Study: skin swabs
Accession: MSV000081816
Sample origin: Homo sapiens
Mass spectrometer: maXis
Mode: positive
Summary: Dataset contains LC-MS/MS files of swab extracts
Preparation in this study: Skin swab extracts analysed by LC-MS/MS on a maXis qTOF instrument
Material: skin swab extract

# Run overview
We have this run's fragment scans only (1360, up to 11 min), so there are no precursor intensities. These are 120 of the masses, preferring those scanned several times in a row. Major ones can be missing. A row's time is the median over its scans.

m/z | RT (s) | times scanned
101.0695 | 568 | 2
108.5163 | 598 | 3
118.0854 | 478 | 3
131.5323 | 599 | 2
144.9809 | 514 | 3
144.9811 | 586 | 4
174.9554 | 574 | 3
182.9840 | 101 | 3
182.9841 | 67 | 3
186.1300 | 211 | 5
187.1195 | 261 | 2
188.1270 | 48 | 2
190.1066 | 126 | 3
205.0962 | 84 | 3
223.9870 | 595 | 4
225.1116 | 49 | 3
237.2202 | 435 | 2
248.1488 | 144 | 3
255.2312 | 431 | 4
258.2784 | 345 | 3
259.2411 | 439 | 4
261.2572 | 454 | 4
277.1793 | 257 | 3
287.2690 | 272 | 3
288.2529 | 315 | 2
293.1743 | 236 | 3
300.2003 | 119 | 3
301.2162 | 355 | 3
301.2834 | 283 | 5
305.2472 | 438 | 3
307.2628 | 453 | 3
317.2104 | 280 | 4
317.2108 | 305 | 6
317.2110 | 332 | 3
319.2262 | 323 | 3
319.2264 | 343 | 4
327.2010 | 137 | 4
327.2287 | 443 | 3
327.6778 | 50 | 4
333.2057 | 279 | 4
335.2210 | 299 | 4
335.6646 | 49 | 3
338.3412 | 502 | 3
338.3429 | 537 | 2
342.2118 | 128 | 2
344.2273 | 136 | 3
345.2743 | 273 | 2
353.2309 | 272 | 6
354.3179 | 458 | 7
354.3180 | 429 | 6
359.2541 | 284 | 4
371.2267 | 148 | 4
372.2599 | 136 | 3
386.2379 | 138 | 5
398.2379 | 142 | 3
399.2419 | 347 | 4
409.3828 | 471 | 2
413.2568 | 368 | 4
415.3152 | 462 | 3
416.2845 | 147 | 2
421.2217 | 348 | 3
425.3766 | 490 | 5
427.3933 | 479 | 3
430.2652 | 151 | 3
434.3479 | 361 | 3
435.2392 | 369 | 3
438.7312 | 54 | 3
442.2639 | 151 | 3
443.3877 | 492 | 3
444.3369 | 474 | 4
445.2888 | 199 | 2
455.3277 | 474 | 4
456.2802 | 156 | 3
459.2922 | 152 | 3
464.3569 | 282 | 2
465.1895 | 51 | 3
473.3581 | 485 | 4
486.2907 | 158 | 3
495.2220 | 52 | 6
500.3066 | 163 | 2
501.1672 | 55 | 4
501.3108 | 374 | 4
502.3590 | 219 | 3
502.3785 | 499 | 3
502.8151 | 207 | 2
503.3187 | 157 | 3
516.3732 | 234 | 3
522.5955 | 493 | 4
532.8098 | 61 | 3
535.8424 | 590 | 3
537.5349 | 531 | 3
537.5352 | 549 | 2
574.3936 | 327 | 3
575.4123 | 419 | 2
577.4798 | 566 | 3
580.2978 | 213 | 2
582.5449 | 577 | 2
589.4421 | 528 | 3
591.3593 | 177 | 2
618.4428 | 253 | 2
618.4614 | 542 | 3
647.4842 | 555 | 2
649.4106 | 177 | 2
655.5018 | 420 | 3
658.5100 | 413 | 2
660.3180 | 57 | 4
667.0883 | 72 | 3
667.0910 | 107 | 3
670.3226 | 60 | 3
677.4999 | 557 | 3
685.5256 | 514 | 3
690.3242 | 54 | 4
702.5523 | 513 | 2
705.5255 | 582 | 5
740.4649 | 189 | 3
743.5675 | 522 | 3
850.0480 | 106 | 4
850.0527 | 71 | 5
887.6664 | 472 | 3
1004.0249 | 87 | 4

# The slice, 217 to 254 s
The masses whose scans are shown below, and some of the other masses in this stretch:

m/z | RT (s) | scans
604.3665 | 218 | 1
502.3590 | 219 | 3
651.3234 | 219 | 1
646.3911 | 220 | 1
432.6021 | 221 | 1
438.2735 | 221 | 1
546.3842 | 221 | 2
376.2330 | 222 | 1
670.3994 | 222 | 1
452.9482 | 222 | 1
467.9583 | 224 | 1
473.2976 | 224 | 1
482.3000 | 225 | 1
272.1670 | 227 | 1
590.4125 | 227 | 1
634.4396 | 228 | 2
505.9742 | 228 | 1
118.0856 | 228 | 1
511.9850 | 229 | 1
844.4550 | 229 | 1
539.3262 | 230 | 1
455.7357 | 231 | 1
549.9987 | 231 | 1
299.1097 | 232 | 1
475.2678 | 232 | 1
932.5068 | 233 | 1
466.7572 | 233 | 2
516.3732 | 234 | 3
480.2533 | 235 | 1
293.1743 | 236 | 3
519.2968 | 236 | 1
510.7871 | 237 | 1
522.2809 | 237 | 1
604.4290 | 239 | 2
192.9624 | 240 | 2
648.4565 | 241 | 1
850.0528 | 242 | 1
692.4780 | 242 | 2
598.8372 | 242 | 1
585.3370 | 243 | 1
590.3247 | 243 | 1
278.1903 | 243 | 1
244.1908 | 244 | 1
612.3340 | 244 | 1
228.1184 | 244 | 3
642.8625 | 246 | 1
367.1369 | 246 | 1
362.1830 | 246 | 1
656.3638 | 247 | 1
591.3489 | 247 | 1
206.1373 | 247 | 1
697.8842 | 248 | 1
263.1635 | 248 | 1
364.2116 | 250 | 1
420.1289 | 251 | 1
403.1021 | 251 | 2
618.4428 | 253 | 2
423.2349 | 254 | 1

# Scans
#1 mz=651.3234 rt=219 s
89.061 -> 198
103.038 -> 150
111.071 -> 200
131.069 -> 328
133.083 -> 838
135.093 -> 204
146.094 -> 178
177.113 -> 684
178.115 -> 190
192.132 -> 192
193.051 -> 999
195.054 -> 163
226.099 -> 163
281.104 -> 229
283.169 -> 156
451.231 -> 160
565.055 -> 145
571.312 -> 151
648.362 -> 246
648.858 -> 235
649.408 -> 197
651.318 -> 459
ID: Best ion formula, uncertain: C30H51O15+. This ion alone may not settle the call.
Fragment ions:
  89.061: C4H9O2+
  103.038: C4H7O3+
  131.069: C6H11O3+
  177.113: C8H17O4+
  193.051: C10H9O4+
  281.104: C14H17O6+
  283.169: C19H23O2+
  571.312: C29H47O11+ (loss of CH4O4)
  651.318: precursor

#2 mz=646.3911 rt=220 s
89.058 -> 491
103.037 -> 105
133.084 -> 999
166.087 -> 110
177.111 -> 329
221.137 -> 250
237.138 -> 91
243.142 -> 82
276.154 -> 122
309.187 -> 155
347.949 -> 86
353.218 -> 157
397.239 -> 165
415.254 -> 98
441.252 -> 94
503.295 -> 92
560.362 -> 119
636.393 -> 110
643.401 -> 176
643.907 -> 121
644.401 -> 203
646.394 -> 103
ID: Small ions: 103.037 C4H7O3+, 89.058 C4H9O2+. Possible markers: 89.058 (polyethylene glycol unit).

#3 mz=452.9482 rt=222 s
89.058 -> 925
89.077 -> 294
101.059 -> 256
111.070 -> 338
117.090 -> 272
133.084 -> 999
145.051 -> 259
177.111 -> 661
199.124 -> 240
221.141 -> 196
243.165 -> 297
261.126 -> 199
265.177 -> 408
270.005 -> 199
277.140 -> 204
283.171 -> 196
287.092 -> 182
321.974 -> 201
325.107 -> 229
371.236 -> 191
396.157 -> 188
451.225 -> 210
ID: Tentative formulas, best first: C12H17BrCl2KN4O3+, score 0.26. Small ions: 89.058 C4H9O2+. Possible markers: 89.058 (polyethylene glycol unit).

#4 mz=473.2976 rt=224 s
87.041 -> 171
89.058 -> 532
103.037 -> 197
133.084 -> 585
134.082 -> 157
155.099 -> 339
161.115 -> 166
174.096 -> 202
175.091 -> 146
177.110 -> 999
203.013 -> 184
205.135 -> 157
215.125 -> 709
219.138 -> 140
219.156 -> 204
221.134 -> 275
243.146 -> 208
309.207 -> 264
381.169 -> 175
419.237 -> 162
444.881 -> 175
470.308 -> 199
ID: Best ion formula, uncertain: C21H45O11+.
Fragment ions:
  89.058: C4H9O2+
  103.037: C4H7O3+
  133.084: C6H13O3+
  161.115: C8H17O3+
  177.110: C8H17O4+
  215.125: C11H19O4+
  219.138: C14H19O2+
  221.134: C17H17+
  309.207: C18H29O4+
Possible structures for C21H44O11 [M+H]+ (probability):
  COCCOCCOCCOCCOCCOCCOCCOCCOCCOCCO, p=0.38
  not listed, p=0.62

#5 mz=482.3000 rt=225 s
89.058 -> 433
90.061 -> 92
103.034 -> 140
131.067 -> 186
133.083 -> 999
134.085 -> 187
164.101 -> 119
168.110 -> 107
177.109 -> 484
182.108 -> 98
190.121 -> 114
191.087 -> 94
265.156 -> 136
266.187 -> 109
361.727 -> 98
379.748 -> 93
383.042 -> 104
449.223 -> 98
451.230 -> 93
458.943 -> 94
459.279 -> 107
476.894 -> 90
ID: Best ion formula, uncertain: C22H44NO10+. The call may need more than this one scan. Much of the strong signal is not assigned to this ion.

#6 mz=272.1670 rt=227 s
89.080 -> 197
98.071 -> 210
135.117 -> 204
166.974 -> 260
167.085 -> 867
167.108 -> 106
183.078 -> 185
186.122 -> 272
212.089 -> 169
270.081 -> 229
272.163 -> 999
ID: Best ion formula, uncertain: C17H22NO2+. Likely class: Benzene and substituted derivatives. A better scan would help confirm this.
Fragment ions:
  135.117: C10H15+
  167.085: C13H11+
  167.108: C10H15O2+
  183.078: C13H11O+ (loss of C4H11NO)
  272.163: precursor

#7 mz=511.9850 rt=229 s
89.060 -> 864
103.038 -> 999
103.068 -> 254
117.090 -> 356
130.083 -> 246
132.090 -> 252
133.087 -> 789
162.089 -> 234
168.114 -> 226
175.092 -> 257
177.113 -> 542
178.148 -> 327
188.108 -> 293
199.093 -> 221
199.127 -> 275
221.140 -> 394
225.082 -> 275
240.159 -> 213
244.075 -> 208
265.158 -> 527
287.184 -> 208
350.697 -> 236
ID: Small ions: 103.038 C4H7O3+, 89.060 C4H9O2+. Possible markers: 89.060 (polyethylene glycol unit).

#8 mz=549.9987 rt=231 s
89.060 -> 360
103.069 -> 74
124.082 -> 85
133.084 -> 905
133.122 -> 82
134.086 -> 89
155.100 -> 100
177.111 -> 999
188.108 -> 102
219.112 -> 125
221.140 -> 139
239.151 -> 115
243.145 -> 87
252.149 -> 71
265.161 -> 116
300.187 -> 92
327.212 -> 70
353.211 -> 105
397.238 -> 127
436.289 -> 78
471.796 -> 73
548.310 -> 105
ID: Small ions: 133.122 C7H17O2+, 89.060 C4H9O2+. Possible markers: 89.060 (polyethylene glycol unit).

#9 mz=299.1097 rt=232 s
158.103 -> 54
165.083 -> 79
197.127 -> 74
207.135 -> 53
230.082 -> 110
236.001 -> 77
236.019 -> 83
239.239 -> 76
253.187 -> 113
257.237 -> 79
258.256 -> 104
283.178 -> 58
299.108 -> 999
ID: Best ion formula, uncertain: C12H20NaO7+. This ion alone may not settle the call.

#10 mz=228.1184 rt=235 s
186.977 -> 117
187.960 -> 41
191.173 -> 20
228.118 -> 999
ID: Composition C9H19NNaO4+; not identified further. This ion alone may not settle the call.

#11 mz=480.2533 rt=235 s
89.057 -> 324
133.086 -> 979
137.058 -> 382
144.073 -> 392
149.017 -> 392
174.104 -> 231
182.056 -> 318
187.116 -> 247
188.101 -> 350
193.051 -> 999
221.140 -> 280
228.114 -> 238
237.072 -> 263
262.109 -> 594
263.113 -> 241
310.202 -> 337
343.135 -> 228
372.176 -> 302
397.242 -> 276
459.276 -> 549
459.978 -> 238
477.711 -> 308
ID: Best ion formula, uncertain: C25H38NO8+. The call may need more than this one scan.
Fragment ions:
  133.086: C6H13O3+
  137.058: C8H9O2+
  193.051: C10H9O4+
  221.140: C10H21O5+
  262.109: C14H16NO4+
  310.202: C17H28NO4+
  343.135: C16H23O8+

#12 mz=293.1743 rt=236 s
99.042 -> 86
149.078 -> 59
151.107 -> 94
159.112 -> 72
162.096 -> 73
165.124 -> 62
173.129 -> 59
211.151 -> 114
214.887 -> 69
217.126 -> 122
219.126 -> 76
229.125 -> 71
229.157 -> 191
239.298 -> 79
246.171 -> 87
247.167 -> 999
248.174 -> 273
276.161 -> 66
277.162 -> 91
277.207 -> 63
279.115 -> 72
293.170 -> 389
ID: Best ion formula, uncertain: C17H25O4+.
Fragment ions:
  229.157: C16H21O+ (loss of CH2O2 + H2O)
  247.167: C16H23O2+ (loss of CH2O2)

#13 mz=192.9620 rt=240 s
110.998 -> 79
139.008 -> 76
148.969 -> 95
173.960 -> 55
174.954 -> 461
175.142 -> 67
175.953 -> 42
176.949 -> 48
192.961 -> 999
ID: Likely inorganic or metal-containing ion.

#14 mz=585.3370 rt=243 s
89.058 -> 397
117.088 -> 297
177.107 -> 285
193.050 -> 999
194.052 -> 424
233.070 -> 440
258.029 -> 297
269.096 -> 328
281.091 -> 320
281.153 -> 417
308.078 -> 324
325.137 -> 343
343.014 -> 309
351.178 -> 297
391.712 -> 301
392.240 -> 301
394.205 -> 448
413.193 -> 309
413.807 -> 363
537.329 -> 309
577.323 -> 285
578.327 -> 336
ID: Neutral losses: CH4S to 537.329. Small ions: 89.058 C4H9O2+. Possible markers: 89.058 (polyethylene glycol unit).

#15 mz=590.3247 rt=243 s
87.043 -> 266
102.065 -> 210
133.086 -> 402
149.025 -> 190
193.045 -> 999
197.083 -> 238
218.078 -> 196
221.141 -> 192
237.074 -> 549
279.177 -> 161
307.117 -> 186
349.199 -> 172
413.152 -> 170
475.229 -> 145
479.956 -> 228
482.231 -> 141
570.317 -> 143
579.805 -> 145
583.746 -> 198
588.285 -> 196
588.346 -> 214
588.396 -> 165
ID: Neutral losses: HF to 570.317. Small ions: 87.043 C4H7O2+.

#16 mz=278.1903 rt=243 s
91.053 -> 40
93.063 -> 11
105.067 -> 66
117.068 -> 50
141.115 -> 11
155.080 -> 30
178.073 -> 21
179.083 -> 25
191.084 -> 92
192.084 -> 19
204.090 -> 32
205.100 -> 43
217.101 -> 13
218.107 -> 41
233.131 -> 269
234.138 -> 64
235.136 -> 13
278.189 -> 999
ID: Composition C20H24N+; not identified further. Likely class: Dibenzocycloheptenes. A better scan would help confirm this.
Fragment ions:
  91.053: C7H7+
  117.068: C9H9+
  191.084: C15H11+ (loss of C5H13N)
  205.100: C16H13+ (loss of C4H11N)
  233.131: C18H17+ (loss of C2H7N)
  278.189: precursor

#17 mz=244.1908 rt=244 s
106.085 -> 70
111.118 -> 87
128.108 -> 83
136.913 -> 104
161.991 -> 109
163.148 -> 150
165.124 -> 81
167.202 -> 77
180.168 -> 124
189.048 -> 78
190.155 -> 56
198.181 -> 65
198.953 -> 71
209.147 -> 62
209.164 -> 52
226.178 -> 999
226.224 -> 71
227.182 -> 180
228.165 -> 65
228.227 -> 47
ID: [M+H]+ of C13H25NO3; a weak lead is N-Undecanoylglycine, CCCCCCCCCCC(=O)NCC(=O)O or something close to it.
Fragment ions:
  106.085: C4H12NO2+
  111.118: C8H15+
  128.108: C7H14NO+
  163.148: C12H19+
  226.178: C13H24NO2+ (loss of H2O)

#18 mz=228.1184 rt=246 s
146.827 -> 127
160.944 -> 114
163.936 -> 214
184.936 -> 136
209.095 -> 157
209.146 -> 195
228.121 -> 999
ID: Best ion formula, uncertain: C9H19NNaO4+. This ion alone may not settle the call.

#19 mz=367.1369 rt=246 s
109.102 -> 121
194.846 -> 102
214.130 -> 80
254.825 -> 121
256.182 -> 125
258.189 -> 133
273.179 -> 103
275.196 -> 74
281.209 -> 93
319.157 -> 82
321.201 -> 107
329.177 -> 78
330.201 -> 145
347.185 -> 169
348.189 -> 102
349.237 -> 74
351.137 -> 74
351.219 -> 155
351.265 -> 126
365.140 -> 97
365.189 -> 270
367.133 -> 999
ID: Composition C16H24NaO8+; not identified further. This ion alone may not settle the call. Much of the strong signal is not assigned to this ion.

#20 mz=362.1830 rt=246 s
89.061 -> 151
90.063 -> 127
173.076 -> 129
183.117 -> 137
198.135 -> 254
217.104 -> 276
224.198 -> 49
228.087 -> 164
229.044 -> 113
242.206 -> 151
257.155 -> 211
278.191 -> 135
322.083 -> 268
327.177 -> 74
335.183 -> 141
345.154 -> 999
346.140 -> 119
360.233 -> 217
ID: Composition C16H28NO8+; not identified further. A better scan would help confirm this. Much of the strong signal is not assigned to this ion.

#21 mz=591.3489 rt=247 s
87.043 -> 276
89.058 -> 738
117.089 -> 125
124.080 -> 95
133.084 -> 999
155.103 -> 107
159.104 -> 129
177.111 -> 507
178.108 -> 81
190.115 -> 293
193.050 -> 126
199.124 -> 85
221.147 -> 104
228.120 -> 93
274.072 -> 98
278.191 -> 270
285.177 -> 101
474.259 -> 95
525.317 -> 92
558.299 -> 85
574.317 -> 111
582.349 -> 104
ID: Neutral losses: NH3 to 574.317. Small ions: 89.058 C4H9O2+, 87.043 C4H7O2+. Possible markers: 89.058 (polyethylene glycol unit).

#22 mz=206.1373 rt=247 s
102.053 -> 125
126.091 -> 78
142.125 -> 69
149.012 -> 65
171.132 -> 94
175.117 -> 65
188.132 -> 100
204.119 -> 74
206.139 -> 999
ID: Best ion formula, uncertain: C9H20NO4+.

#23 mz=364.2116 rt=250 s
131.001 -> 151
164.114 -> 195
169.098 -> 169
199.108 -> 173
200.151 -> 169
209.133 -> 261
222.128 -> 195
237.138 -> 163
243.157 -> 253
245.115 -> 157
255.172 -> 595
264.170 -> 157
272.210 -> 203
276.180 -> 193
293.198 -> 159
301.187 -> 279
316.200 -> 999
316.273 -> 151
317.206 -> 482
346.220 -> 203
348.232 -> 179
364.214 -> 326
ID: Best ion formula, uncertain: C20H30NO5+. A better scan would help confirm this.

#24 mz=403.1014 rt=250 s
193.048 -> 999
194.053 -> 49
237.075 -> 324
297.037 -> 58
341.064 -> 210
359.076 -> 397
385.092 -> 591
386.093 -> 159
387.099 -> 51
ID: [M+H]+ of C20H18O9; best candidate, uncertain: O=C(O)c1ccc(C(=O)OCCOC(=O)c2ccc(C(=O)OCCO)cc2)cc1.
Fragment ions:
  193.048: C10H9O4+
  237.075: C12H13O5+
  297.037: C16H9O6+
  341.064: C18H13O7+ (loss of C2H6O2)
  359.076: C18H15O8+ (loss of C2H4O)
  385.092: C20H17O8+ (loss of H2O)
Possible structures for C20H18O9 [M+H]+ (probability):
  O=C(O)c1ccc(C(=O)OCCOC(=O)c2ccc(C(=O)OCCO)cc2)cc1, p=0.56
  O=C(O)c1ccc(C(=O)OCCOCCOC(=O)c2ccc(C(=O)O)cc2)cc1, p=0.03
  not listed, p=0.41

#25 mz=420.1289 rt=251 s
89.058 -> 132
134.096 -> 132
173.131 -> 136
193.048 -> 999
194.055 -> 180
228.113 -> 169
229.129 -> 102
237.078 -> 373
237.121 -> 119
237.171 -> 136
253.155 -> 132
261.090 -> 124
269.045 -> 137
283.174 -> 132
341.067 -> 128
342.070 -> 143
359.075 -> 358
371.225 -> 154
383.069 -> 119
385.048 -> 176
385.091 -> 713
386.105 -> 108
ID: Comes out with scan 24, and together they fit one molecule, C20H18O9, as [M+H]+ there and [M+NH4]+ here. The ion is then C20H22NO9+.
Fragment ions:
  89.058: C4H9O2+
  173.131: C13H17+
  193.048: C10H9O4+
  261.090: C18H13O2+
  269.045: C15H9O5+
  341.067: C18H13O7+
  359.075: C18H15O8+ (loss of C2H7NO)
  385.091: C20H17O8+ (loss of H2O + NH3)

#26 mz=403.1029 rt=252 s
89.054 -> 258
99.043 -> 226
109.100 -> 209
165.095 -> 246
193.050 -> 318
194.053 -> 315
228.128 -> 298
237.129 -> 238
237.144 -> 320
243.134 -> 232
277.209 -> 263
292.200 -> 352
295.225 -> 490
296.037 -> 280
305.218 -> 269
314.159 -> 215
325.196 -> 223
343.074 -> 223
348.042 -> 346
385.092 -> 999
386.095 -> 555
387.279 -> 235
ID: Composition C20H19O9+; not identified further. A better scan would help confirm this. Much of the strong signal is not assigned to this ion.

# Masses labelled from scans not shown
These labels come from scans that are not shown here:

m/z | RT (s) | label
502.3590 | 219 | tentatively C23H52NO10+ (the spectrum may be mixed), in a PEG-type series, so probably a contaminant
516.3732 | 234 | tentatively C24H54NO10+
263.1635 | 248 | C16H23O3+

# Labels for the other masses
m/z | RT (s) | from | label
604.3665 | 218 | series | likely an ethoxylated polymer, in a series 44.026 Da apart in neutral mass
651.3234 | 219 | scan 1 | tentatively C30H51O15+
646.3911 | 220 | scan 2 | unlabelled
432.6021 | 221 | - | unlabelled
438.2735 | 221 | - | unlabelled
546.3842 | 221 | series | likely an ethoxylated polymer, in a series 44.026 Da apart in neutral mass
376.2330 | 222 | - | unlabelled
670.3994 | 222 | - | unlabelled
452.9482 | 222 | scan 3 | unlabelled
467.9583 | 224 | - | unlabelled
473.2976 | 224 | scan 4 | tentatively C21H45O11+
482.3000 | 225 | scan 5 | tentatively C22H44NO10+ (the spectrum may be mixed)
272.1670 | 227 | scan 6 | tentatively C17H22NO2+
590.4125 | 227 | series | likely an ethoxylated polymer, in a series 44.026 Da apart in neutral mass
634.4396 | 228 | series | likely an ethoxylated polymer, in a series 44.026 Da apart in neutral mass
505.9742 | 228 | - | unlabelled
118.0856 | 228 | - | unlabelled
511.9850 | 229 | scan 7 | unlabelled
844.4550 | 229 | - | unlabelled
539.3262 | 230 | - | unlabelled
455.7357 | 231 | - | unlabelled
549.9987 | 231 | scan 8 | unlabelled
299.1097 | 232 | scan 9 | tentatively C12H20NaO7+
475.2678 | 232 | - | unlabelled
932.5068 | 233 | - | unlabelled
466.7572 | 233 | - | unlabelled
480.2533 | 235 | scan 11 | tentatively C25H38NO8+
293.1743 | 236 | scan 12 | tentatively C17H25O4+
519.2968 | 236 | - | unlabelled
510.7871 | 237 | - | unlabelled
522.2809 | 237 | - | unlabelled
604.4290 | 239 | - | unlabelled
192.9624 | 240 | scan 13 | probably an inorganic or metal-containing ion
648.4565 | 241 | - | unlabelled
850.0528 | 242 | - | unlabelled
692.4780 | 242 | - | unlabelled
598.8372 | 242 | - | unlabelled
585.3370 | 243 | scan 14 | unlabelled
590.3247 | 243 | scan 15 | unlabelled
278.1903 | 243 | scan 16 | probably C20H24N+
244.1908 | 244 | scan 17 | tentatively N-Undecanoylglycine or an isomer, C13H25NO3 [M+H]+
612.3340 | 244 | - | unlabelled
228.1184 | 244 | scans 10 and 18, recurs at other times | probably C9H19NNaO4+ (perhaps background, or a peak's tail)
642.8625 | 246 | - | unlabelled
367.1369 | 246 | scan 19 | probably C16H24NaO8+ (the spectrum may be mixed)
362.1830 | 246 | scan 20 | probably C16H28NO8+ (the spectrum may be mixed)
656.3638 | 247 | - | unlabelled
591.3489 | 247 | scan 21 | unlabelled
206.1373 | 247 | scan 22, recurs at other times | tentatively C9H20NO4+ (perhaps background, or a peak's tail)
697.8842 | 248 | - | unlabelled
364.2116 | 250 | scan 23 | tentatively C20H30NO5+
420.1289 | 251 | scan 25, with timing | probably [M+NH4]+ of the molecule that gives 403.1021 (C20H18O9), usually a lab contaminant
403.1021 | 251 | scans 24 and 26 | tentatively O=C(O)c1ccc(C(=O)OCCOC(=O)c2ccc(C(=O)OCCO)cc2)cc1, C20H18O9 [M+H]+, usually a lab contaminant
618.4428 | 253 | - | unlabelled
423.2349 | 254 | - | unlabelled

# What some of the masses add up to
- At 251 s, 2 masses probably come from one molecule, tentatively O=C(O)c1ccc(C(=O)OCCOC(=O)c2ccc(C(=O)OCCO)cc2)cc1 (C20H18O9), usually a lab contaminant: 403.1021 [M+H]+ and 420.1289 [M+NH4]+.